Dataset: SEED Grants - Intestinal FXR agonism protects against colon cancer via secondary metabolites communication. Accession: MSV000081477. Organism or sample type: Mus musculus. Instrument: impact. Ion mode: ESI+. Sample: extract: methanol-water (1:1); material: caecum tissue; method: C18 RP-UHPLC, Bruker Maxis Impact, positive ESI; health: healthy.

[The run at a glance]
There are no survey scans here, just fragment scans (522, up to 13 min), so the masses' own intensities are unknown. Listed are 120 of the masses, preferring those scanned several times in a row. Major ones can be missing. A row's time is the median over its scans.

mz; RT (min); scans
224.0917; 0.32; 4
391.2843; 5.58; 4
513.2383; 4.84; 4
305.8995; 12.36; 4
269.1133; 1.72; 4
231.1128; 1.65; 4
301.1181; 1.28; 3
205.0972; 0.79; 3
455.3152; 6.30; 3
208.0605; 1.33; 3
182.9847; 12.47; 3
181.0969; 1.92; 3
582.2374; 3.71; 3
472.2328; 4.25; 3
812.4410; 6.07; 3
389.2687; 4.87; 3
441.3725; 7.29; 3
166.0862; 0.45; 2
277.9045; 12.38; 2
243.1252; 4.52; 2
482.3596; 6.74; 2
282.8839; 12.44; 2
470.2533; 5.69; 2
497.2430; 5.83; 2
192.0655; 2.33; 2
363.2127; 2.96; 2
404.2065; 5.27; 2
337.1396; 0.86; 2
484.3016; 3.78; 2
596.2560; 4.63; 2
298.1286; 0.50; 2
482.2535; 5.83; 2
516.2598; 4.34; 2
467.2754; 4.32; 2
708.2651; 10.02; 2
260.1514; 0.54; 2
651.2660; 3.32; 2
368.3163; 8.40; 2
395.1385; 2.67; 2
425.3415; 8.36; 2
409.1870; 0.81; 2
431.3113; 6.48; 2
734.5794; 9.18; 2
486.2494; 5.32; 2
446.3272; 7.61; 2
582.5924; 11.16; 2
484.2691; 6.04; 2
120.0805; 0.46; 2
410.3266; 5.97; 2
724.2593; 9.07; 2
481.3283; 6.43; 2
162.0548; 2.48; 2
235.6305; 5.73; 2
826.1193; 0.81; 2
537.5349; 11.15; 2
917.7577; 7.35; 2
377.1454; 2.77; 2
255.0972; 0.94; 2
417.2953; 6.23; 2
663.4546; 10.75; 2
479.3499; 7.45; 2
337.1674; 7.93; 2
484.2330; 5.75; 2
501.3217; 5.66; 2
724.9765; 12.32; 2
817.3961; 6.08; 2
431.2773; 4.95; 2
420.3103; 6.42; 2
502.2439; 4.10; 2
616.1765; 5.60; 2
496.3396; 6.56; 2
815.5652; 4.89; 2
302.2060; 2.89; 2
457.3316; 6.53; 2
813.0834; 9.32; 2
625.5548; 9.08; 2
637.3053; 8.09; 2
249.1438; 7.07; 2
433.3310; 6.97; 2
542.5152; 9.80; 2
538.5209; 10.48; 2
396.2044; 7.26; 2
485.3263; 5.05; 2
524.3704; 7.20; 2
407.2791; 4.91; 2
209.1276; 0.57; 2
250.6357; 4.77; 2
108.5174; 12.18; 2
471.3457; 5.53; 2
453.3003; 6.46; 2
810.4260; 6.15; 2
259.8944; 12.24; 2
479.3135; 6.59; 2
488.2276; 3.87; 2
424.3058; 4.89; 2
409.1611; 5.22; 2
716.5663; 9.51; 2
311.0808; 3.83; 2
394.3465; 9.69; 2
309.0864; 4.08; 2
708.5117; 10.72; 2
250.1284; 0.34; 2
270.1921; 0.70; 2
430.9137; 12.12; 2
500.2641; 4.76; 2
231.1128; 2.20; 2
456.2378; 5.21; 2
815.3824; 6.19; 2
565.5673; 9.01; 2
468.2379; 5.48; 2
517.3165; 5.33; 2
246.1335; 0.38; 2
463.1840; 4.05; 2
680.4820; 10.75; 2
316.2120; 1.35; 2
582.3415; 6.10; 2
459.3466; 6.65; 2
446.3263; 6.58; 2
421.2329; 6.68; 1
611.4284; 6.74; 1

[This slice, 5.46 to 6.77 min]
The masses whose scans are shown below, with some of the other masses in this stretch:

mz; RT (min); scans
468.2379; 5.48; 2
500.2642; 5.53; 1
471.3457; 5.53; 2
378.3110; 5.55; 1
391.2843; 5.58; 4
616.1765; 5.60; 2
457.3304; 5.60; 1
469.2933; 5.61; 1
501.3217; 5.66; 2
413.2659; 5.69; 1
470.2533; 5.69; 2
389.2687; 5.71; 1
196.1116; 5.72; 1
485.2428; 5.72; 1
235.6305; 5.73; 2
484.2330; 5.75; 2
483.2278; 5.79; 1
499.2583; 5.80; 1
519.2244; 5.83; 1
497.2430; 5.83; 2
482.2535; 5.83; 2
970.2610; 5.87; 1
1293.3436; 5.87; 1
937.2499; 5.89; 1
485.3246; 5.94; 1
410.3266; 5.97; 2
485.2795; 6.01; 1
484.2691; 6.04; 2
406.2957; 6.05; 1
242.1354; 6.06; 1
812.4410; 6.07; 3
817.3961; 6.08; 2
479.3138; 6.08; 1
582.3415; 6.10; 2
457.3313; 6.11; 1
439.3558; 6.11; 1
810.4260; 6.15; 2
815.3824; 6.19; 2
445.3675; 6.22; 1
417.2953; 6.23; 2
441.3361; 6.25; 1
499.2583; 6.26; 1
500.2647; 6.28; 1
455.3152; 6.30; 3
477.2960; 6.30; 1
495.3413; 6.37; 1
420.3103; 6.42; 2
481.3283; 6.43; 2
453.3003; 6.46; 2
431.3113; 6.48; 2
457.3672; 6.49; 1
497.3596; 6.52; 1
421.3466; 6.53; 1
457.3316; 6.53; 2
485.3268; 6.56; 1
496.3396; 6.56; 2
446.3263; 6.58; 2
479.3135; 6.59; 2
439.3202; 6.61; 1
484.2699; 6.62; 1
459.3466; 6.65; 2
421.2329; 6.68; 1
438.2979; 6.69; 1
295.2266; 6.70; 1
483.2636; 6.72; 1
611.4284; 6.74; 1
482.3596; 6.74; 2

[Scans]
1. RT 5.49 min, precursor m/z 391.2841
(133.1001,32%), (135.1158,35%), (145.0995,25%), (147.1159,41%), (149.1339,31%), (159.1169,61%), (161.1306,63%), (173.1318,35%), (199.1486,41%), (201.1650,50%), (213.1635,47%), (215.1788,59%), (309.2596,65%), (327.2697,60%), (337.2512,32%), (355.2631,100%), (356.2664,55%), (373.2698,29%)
C24H39O4+; most likely C24H38O4 as [M+H]+. No structure assigned.

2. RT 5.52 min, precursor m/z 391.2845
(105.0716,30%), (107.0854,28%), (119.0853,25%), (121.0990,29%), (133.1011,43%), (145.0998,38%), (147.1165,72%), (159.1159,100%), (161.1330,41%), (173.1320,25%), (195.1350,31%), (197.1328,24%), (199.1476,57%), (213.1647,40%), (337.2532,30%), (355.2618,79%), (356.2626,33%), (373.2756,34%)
C24H39O4+; most likely C24H38O4 as [M+H]+. No structure assigned.

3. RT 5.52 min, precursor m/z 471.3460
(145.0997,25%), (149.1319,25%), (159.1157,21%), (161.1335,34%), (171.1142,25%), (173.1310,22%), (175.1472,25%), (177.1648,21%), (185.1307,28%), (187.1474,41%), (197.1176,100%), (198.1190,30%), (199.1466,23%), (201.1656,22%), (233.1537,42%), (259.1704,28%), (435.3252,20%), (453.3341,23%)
Composition C30H47O4+; not identified further. A better scan would help confirm this.

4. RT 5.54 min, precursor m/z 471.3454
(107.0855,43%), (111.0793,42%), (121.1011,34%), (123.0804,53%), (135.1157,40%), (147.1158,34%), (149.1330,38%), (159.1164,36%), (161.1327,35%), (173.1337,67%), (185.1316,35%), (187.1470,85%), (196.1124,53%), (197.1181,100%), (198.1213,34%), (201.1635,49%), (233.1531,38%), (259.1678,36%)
Tentative composition C30H47O4+. Estimated probability 0.61.
Peak formulas, by exact mass: m/z 259.1678 C17H23O2+; m/z 233.1531 C15H21O2+; m/z 201.1635 C15H21+; m/z 187.1470 C14H19+; m/z 185.1316 C14H17+; m/z 161.1327 C12H17+; m/z 159.1164 C12H15+; m/z 149.1330 C11H17+; m/z 147.1158 C11H15+; m/z 135.1157 C10H15+; m/z 123.0804 C8H11O+; m/z 121.1011 C9H13+; m/z 111.0793 C7H11O+; m/z 107.0855 C8H11+

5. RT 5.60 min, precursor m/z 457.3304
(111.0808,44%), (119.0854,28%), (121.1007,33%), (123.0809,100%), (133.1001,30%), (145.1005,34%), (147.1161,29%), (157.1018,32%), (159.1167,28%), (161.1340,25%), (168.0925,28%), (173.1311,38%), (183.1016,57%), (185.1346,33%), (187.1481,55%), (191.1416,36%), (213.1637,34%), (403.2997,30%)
Composition C29H45O4+; not identified further. A better scan would help confirm this. Estimated probability 0.96.
Peak formulas, by exact mass: m/z 403.2997 C29H39O+ (3 H2O lost); m/z 213.1637 C16H21+; m/z 191.1416 C13H19O+; m/z 187.1481 C14H19+; m/z 183.1016 C10H15O3+; m/z 173.1311 C13H17+; m/z 168.0925 C13H12+•; m/z 159.1167 C12H15+; m/z 157.1018 C12H13+; m/z 147.1161 C11H15+; m/z 145.1005 C11H13+; m/z 133.1001 C10H13+; m/z 123.0809 C8H11O+; m/z 121.1007 C9H13+; m/z 119.0854 C9H11+; m/z 111.0808 C7H11O+
Possible structures for C29H44O4 [M+H]+ (probability): 30-Norhederagenin, C=C1CCC2(C(=O)O)CCC3(C)C(=CCC4C5(C)CCC(O)C(C)(CO)C5CCC43C)C2C1, p=10%; other, p=90%

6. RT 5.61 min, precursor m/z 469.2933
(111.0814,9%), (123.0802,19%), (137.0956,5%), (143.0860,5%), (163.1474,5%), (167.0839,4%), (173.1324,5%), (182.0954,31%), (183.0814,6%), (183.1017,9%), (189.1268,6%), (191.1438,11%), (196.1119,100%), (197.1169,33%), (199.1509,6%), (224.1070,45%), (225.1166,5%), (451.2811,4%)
Tentative composition C29H41O5+. A better scan would help confirm this. Much of the strong signal is not assigned to this ion.

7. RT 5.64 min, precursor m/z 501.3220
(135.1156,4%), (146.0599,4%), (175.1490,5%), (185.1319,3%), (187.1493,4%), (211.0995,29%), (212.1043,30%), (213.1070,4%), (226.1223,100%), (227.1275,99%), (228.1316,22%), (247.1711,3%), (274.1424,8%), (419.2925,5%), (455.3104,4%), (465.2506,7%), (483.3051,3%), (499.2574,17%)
Tentative composition C30H45O6+. Much of the strong signal is not assigned to this ion.

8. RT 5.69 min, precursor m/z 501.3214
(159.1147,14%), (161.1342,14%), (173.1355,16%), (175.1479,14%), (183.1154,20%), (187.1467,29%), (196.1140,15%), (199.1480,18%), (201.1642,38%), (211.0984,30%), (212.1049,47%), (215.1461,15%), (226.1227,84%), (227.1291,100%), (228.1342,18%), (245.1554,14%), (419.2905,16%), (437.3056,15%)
Composition C30H45O6+; not identified further. A better scan would help confirm this.

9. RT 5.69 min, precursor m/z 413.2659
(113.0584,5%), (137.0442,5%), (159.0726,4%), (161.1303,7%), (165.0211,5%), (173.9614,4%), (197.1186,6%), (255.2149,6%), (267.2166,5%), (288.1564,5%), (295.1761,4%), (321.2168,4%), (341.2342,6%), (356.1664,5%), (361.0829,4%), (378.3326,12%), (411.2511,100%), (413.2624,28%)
Tentative composition C24H38NaO4+.

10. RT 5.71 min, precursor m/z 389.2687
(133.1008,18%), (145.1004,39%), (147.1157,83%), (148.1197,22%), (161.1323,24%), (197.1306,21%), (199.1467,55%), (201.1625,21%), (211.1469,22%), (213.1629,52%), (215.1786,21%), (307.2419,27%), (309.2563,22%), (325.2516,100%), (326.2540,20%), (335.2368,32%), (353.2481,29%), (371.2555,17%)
Tentatively 3,12-Diketocholanic acid, CC(CCC(=O)O)C1CCC2C3CCC4CC(=O)CCC4(C)C3CC(=O)C12C (C24H36O4, [M+H]+). Estimated probability 0.68. Likely class: Steroids and steroid derivatives.
Peak formulas, by exact mass: m/z 335.2368 C24H31O+ (3 H2O lost); m/z 325.2516 C23H33O+ (CH2O2 + H2O lost); m/z 309.2563 C23H33+ (CH4O4 lost); m/z 307.2419 C23H31+; m/z 215.1786 C16H23+; m/z 213.1629 C16H21+; m/z 211.1469 C16H19+; m/z 201.1625 C15H21+; m/z 199.1467 C15H19+; m/z 161.1323 C12H17+; m/z 147.1157 C11H15+; m/z 145.1004 C11H13+; m/z 133.1008 C10H13+
Possible structures for C24H36O4 [M+H]+ (probability): 3,12-Diketocholanic acid, CC(CCC(=O)O)C1CCC2C3CCC4CC(=O)CCC4(C)C3CC(=O)C12C, p=68%; 7,12-Dioxo-5beta-cholan-24-oic acid, CC(CCC(=O)O)C1CCC2C3C(=O)CC4CCCCC4(C)C3CC(=O)C12C, p=3%; other, p=29%

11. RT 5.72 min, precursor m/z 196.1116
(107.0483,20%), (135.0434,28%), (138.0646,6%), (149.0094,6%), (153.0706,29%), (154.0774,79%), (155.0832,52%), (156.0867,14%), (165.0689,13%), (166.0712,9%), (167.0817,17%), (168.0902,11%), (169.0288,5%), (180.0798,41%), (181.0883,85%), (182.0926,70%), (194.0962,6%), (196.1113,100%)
Composition C14H14N+; not identified further. A better scan would help confirm this.

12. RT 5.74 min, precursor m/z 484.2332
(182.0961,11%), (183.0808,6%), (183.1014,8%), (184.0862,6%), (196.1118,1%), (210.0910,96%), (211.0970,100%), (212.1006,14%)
Tentatively CN(C(=O)Oc1cccc(-c2ccc(N3CCOCC3)cc2)c1)C1(c2ccnc(C#N)n2)CCCC1 or a related isomer (C28H29N5O3, [M+H]+). Estimated probability 0.51.
Peak formulas, by exact mass: m/z 211.0970 C12H11N4+; m/z 210.0910 C14H12NO+; m/z 184.0862 C11H10N3+; m/z 183.1014 C10H15O3+; m/z 183.0808 C13H11O+; m/z 182.0961 C13H12N+

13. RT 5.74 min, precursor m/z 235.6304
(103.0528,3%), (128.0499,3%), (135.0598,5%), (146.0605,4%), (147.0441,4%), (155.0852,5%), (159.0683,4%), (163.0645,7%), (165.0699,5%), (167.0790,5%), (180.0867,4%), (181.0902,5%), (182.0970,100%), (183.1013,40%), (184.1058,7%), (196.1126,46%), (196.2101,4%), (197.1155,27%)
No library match. No confident formula.

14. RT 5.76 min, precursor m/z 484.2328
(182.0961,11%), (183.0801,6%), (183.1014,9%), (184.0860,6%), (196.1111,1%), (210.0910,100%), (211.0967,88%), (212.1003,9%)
Tentatively CN(C(=O)Oc1cccc(-c2ccc(N3CCOCC3)cc2)c1)C1(c2ccnc(C#N)n2)CCCC1 or a related isomer (C28H29N5O3, [M+H]+). Estimated probability 0.51.
Peak formulas, by exact mass: m/z 211.0967 C12H11N4+; m/z 210.0910 C14H12NO+; m/z 184.0860 C11H10N3+; m/z 183.1014 C10H15O3+; m/z 183.0801 C13H11O+; m/z 182.0961 C13H12N+

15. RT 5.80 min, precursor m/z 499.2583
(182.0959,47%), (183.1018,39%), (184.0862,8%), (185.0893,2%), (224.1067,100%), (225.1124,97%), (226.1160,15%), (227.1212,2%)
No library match. Tentative formulas, best first: C23H39N4O6S+ 0.25.

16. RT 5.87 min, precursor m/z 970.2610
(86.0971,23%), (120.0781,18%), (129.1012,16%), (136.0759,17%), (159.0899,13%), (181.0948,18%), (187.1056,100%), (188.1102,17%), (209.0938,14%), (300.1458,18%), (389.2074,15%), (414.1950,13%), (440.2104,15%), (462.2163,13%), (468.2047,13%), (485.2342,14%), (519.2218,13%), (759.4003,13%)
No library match. No confident formula. Small ions: 136.0759 C8H10NO+.

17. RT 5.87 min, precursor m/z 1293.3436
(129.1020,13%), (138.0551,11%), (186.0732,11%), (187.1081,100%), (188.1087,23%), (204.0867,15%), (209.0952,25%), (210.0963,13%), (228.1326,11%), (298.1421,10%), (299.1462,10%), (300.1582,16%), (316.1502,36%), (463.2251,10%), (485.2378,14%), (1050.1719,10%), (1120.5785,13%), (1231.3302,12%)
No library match. No confident formula. Small ions: 138.0551 C7H8NO2+, 129.1020 C6H13N2O+.

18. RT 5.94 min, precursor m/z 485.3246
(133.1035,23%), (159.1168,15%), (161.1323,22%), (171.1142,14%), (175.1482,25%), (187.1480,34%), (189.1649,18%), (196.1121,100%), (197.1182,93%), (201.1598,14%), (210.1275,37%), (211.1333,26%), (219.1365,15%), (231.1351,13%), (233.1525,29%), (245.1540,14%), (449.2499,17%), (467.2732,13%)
Composition C30H45O5+; not identified further. A better scan would help confirm this.

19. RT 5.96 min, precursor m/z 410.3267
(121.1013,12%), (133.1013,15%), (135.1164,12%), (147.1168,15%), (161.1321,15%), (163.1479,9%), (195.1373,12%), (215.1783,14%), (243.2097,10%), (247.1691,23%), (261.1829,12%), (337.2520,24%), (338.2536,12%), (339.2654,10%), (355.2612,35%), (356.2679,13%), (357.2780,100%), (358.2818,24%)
[M+NH4]+ of C24H40O4; probably Deoxycholic acid, CC(CCC(=O)O)C1CCC2C3CCC4CC(O)CCC4(C)C3CC(O)C12C or a near isomer. Estimated probability 0.89.
Peak formulas, by exact mass: m/z 357.2780 C24H37O2+ (2 H2O + NH3 lost); m/z 215.1783 C16H23+; m/z 195.1373 C12H19O2+; m/z 163.1479 C12H19+; m/z 161.1321 C12H17+; m/z 147.1168 C11H15+; m/z 135.1164 C10H15+; m/z 133.1013 C10H13+; m/z 121.1013 C9H13+
Possible structures for C24H40O4 [M+NH4]+ (probability): Deoxycholic acid, CC(CCC(=O)O)C1CCC2C3CCC4CC(O)CCC4(C)C3CC(O)C12C, p=15%; Hyodeoxycholic acid, CC(CCC(=O)O)C1CCC2C3CC(O)C4CC(O)CCC4(C)C3CCC12C, p=11%; ChenoDeoxyCholic acid, CC(CCC(=O)O)C1CCC2C3C(O)CC4CC(O)CCC4(C)C3CCC12C, p=7%; CC1CCC2(C)C(C1)CC(O)C1C3CCC(C(C)CCC(=O)O)C3C(O)CC12, p=6%; CC(CCC(=O)O)C1CCC2C3CCC4CC(O)CCC4(C)C3C(O)CC12C, p=4%; other, p=57%

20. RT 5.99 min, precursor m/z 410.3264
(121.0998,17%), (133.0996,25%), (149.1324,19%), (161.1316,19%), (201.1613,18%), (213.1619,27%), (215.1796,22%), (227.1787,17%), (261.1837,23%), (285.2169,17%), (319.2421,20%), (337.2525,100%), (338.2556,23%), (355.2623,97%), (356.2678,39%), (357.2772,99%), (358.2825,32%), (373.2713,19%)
Composition C24H44NO4+; not identified further. A better scan would help confirm this. Much of the strong signal is not assigned to this ion.

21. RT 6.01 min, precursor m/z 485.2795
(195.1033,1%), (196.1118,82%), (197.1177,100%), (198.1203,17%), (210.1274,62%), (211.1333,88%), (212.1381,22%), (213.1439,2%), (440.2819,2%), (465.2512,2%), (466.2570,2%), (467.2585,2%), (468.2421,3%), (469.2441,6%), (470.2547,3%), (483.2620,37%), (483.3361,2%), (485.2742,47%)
Tentative composition C31H37N2O3+. Estimated probability 0.60.
Peak formulas, by exact mass: m/z 485.2742 C31H37N2O3+ precursor; m/z 211.1333 C12H19O3+; m/z 210.1274 C15H16N+; m/z 197.1177 C11H17O3+; m/z 196.1118 C14H14N+
Possible structures for C31H36N2O3 [M+H]+ (probability): CN(C)c1ccc(-c2ccc(CN(C(=O)C3CCCCC3)C(Cc3ccccc3)C(=O)O)cc2)cc1 (in silico), p=12%; other, p=88%

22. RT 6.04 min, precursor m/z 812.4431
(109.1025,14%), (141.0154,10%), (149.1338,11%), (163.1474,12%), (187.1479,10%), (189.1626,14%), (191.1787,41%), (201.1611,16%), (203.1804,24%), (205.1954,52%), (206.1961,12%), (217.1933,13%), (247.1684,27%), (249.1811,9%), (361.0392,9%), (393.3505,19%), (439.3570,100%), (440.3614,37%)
Tentatively Betavulgaroside IV, CC1(C)CCC2(C(=O)O)CCC3(C)C(=CCC4C5(C)CCC(OC6OC(C(=O)O)C(O)C(OC(OCC(=O)O)C(O)C(=O)O)C6O)C(C)(C)C5CCC43C)C2C1 or a related isomer (C41H62O15, [M+NH4]+). Estimated probability 0.51. Likely class: Prenol lipids.
Peak formulas, by exact mass: m/z 439.3570 C30H47O2+; m/z 393.3505 C29H45+; m/z 361.0392 C13H13O12+; m/z 247.1684 C16H23O2+; m/z 205.1954 C15H25+; m/z 191.1787 C14H23+; m/z 189.1626 C14H21+; m/z 187.1479 C14H19+; m/z 163.1474 C12H19+
Possible structures for C41H62O15 [M+NH4]+ (probability): Betavulgaroside IV, CC1(C)CCC2(C(=O)O)CCC3(C)C(=CCC4C5(C)CCC(OC6OC(C(=O)O)C(O)C(OC(OCC(=O)O)C(O)C(=O)O)C6O)C(C)(C)C5CCC43C)C2C1, p=43%; CC1C(OC2OC(C(=O)O)C(O)C(O)C2OC2OC(C(=O)O)C(O)C(O)C2O)CCC2(C)C1CCC1(C)C2CC=C2C3CC(C)(C(=O)O)CCC3(C)CCC21C, p=7%; other, p=50%

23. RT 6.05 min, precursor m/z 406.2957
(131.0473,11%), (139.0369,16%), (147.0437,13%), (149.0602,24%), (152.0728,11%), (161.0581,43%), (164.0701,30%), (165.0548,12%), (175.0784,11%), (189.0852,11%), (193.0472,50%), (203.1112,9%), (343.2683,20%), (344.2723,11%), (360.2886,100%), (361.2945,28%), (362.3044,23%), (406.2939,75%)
Tentative composition C24H40NO4+. A better scan would help confirm this.

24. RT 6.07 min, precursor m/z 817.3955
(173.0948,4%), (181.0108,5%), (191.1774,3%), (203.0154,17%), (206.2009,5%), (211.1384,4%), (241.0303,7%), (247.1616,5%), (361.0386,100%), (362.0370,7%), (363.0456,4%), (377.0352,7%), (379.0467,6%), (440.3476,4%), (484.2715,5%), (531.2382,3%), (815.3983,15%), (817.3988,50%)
Comes out with scan 22, and the two masses fit one molecule, C41H62O15, as [M+NH4]+ there and [M+Na]+ here. Tentatively Betavulgaroside IV, CC1(C)CCC2(C(=O)O)CCC3(C)C(=CCC4C5(C)CCC(OC6OC(C(=O)O)C(O)C(OC(OCC(=O)O)C(O)C(=O)O)C6O)C(C)(C)C5CCC43C)C2C1 or a related isomer (C41H62O15, [M+Na]+). A better scan would help confirm this. Estimated probability 0.58.
Peak formulas, by exact mass: m/z 817.3988 C41H62NaO15+ precursor; m/z 379.0467 C11H16NaO13+; m/z 361.0386 C13H13O12+; m/z 241.0303 C8H10NaO7+; m/z 203.0154 C5H8NaO7+; m/z 181.0108 C6H6NaO5+; m/z 173.0948 C12H13O+

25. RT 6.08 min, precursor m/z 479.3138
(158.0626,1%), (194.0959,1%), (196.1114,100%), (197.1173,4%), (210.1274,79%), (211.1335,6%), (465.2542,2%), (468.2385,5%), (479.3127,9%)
Composition C29H44NaO4+; not identified further. This ion alone may not settle the call. Much of the strong signal is not assigned to this ion.

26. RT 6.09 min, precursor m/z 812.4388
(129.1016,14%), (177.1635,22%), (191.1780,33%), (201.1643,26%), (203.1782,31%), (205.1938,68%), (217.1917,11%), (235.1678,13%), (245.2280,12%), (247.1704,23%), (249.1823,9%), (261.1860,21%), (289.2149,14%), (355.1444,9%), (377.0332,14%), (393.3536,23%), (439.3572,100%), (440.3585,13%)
C41H66NO15+; most likely C41H62O15 as [M+NH4]+. No structure assigned. Estimated probability 0.88. Likely class: Prenol lipids.
Peak formulas, by exact mass: m/z 439.3572 C30H47O2+; m/z 377.0332 C13H13O13+; m/z 289.2149 C19H29O2+; m/z 235.1678 C15H23O2+; m/z 205.1938 C15H25+; m/z 203.1782 C15H23+; m/z 191.1780 C14H23+; m/z 177.1635 C13H21+
Possible structures for C41H62O15 [M+NH4]+ (probability): Betavulgaroside IV, CC1(C)CCC2(C(=O)O)CCC3(C)C(=CCC4C5(C)CCC(OC6OC(C(=O)O)C(O)C(OC(OCC(=O)O)C(O)C(=O)O)C6O)C(C)(C)C5CCC43C)C2C1, p=48%; CC1C(OC2OC(C(=O)O)C(O)C(O)C2OC2OC(C(=O)O)C(O)C(O)C2O)CCC2(C)C1CCC1(C)C2CC=C2C3CC(C)(C(=O)O)CCC3(C)CCC21C, p=9%; other, p=43%

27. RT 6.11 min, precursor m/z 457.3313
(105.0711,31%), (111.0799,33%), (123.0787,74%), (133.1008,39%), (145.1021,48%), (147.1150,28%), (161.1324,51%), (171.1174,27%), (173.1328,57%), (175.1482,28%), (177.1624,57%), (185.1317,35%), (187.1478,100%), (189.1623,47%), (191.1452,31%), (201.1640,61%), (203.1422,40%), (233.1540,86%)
C29H45O4+; most likely C29H44O4 as [M+H]+. No structure assigned. Estimated probability 0.78.
Peak formulas, by exact mass: m/z 233.1540 C15H21O2+; m/z 203.1422 C14H19O+; m/z 201.1640 C15H21+; m/z 187.1478 C14H19+; m/z 185.1317 C14H17+; m/z 177.1624 C13H21+; m/z 175.1482 C13H19+; m/z 173.1328 C13H17+; m/z 161.1324 C12H17+; m/z 133.1008 C10H13+; m/z 111.0799 C7H11O+
Possible structures for C29H44O4 [M+H]+ (probability): 30-Norhederagenin, C=C1CCC2(C(=O)O)CCC3(C)C(=CCC4C5(C)CCC(O)C(C)(CO)C5CCC43C)C2C1, p=13%; CC1CCCC2(C(=O)O)CCC3(C)C(=CCC4C5(C)CC(O)C(=O)C(C)(C)C5CCC43C)C12, p=4%; other, p=83%

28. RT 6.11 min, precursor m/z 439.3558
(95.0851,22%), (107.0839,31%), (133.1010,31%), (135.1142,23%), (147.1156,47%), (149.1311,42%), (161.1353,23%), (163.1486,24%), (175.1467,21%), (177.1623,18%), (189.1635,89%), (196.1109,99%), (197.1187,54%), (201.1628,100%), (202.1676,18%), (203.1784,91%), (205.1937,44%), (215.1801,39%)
Composition C30H47O2+; not identified further. A better scan would help confirm this. Estimated probability 0.94.
Peak formulas, by exact mass: m/z 205.1937 C15H25+; m/z 203.1784 C15H23+; m/z 201.1628 C15H21+; m/z 189.1635 C14H21+; m/z 175.1467 C13H19+; m/z 163.1486 C12H19+; m/z 149.1311 C11H17+; m/z 147.1156 C11H15+; m/z 133.1010 C10H13+; m/z 95.0851 C7H11+

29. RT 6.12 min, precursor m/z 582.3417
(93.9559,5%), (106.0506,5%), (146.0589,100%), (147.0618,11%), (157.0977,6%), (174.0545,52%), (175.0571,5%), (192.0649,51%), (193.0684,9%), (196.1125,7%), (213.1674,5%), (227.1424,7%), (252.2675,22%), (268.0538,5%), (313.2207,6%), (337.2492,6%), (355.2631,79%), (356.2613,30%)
C34H48NO7+; most likely C34H47NO7 as [M+H]+. No structure assigned. A better scan would help confirm this. Estimated probability 0.91.
Peak formulas, by exact mass: m/z 355.2631 C24H35O2+; m/z 252.2675 C17H34N+; m/z 227.1424 C16H19O+; m/z 196.1125 C14H14N+; m/z 192.0649 C10H10NO3+; m/z 174.0545 C10H8NO2+; m/z 146.0589 C9H8NO+; m/z 106.0506 C3H8NO3+
Possible structures for C34H47NO7 [M+H]+ (probability): CC(CCC(=O)O)C1CCC2C3C(O)CC4CC(OC(=O)CC5C(=O)Nc6ccccc65)CCC4(C)C3CC(O)C12C (in silico), p=15%; other, p=85%

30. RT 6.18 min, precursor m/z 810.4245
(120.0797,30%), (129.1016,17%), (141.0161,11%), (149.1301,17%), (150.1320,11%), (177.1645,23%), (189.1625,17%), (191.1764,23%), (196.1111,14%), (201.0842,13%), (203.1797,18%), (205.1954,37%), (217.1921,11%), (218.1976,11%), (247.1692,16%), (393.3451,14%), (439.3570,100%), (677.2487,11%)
Tentative composition C41H64NO15+. A better scan would help confirm this. Estimated probability 0.74.
Peak formulas, by exact mass: m/z 439.3570 C30H47O2+; m/z 247.1692 C16H23O2+; m/z 205.1954 C15H25+; m/z 203.1797 C15H23+; m/z 196.1111 C14H14N+; m/z 189.1625 C14H21+

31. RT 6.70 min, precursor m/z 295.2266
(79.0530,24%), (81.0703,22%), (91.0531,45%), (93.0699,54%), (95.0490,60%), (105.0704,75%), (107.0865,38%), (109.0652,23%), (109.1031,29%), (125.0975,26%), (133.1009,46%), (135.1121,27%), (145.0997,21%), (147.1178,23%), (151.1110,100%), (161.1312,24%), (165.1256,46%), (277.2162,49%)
Tentatively the lipid FA 18:3;O (C18H30O3, [M+H]+). A better scan would help confirm this. Estimated probability 0.66.
Peak formulas, by exact mass: m/z 277.2162 C18H29O2+ (H2O lost); m/z 161.1312 C12H17+; m/z 151.1110 C10H15O+; m/z 133.1009 C10H13+; m/z 109.0652 C7H9O+; m/z 105.0704 C8H9+; m/z 95.0490 C6H7O+; m/z 93.0699 C7H9+; m/z 91.0531 C7H7+; m/z 81.0703 C6H9+

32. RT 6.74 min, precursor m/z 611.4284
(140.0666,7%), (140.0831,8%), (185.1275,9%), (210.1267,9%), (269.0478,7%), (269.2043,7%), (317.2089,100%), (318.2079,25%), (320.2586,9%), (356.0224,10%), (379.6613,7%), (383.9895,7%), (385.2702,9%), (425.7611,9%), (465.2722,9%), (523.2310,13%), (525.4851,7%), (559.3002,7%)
Comes out with scan 31, and the two masses fit one molecule, C18H30O3, as [M+H]+ there and [2M+Na]+ here. Tentatively the lipid FA 18:3;O (C18H30O3, [2M+Na]+). This ion alone may not settle the call. Estimated probability 0.53.
Peak formulas, by exact mass: m/z 385.2702 C23H38NaO3+; m/z 317.2089 C18H30NaO3+

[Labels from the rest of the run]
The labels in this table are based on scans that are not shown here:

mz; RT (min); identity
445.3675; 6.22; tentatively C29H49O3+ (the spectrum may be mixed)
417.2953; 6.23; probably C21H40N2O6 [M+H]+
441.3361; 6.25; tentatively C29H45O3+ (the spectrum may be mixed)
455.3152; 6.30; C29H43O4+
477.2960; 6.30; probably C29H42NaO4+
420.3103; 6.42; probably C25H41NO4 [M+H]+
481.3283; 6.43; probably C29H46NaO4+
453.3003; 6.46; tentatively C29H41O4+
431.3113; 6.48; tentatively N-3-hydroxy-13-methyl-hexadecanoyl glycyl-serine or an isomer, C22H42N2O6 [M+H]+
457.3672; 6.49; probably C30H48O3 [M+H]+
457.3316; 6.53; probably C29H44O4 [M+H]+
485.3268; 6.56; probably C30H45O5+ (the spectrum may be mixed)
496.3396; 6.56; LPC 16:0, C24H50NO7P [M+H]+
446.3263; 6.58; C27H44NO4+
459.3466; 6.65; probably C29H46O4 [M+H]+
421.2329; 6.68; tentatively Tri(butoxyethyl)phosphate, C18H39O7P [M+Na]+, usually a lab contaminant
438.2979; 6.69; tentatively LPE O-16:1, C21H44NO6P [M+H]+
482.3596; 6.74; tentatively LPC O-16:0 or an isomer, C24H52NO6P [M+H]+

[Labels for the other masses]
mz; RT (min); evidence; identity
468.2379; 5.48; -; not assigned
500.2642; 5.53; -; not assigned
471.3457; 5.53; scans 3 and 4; probably C30H47O4+
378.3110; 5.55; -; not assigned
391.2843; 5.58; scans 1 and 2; probably C24H38O4 [M+H]+
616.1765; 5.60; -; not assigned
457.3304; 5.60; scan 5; probably C29H45O4+
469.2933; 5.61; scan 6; tentatively C29H41O5+ (the spectrum may be mixed)
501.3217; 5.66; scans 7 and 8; tentatively C30H45O6+ (the spectrum may be mixed)
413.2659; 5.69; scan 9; tentatively C24H38NaO4+
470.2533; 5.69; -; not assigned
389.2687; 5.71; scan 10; tentatively 3,12-Diketocholanic acid, C24H36O4 [M+H]+
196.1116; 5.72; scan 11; probably C14H14N+
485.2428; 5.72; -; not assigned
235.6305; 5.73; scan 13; not assigned
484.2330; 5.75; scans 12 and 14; tentatively CN(C(=O)Oc1cccc(-c2ccc(N3CCOCC3)cc2)c1)C1(c2ccnc(C#N)n2)CCCC1 or an isomer, C28H29N5O3 [M+H]+
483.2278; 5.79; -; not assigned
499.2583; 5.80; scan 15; not assigned
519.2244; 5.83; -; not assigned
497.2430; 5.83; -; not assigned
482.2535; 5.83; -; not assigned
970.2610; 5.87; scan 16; not assigned
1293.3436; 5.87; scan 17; not assigned
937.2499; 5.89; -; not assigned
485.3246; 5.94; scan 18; probably C30H45O5+
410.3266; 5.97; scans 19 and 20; likely Deoxycholic acid or an isomer, C24H40O4 [M+NH4]+
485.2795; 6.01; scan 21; tentatively C31H37N2O3+
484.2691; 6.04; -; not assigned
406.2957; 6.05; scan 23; tentatively C24H40NO4+
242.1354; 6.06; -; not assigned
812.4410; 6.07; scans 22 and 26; tentatively Betavulgaroside IV or an isomer, C41H62O15 [M+NH4]+
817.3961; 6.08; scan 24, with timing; probably [M+Na]+ of the molecule that gives 812.4410 (tentatively Betavulgaroside IV or an isomer)
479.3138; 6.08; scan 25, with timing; probably [M+Na]+ of the molecule that gives 457.3313 (C29H44O4)
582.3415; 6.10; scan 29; probably C34H47NO7 [M+H]+
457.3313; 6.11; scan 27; probably C29H44O4 [M+H]+
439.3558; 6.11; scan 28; probably C30H47O2+
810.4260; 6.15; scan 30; tentatively C41H64NO15+
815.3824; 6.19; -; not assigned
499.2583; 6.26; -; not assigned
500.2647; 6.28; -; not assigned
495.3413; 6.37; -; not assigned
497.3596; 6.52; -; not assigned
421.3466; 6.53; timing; probably [M+H-2H2O]+ of the molecule that gives 457.3672 (C30H48O3)
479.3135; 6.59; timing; probably [M+Na]+ of the molecule that gives 457.3316 (C29H44O4)
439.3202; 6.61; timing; probably [M+H-H2O]+ of the molecule that gives 457.3316 (C29H44O4)
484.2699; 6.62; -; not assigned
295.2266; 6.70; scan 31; tentatively FA 18:3;O, C18H30O3 [M+H]+
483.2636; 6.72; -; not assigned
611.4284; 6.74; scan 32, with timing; probably [2M+Na]+ of the molecule that gives 295.2266 (tentatively FA 18:3;O)

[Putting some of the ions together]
- At 6.07 min, 2 masses probably come from one molecule, tentatively Betavulgaroside IV or an isomer (C41H62O15): 812.4410 [M+NH4]+ and 817.3961 [M+Na]+.
- At 6.11 min, 2 masses probably come from one molecule, C29H44O4: 457.3313 [M+H]+ and 479.3138 [M+Na]+.
- At 6.49 min, 2 masses probably come from one molecule, C30H48O3: 457.3672 [M+H]+ and 421.3466 [M+H-2H2O]+.
- At 6.53 min, 3 masses probably come from one molecule, C29H44O4: 457.3316 [M+H]+, 479.3135 [M+Na]+ and 439.3202 [M+H-H2O]+.
- At 6.70 min, 2 masses probably come from one molecule, tentatively FA 18:3;O (C18H30O3): 295.2266 [M+H]+ and 611.4284 [2M+Na]+.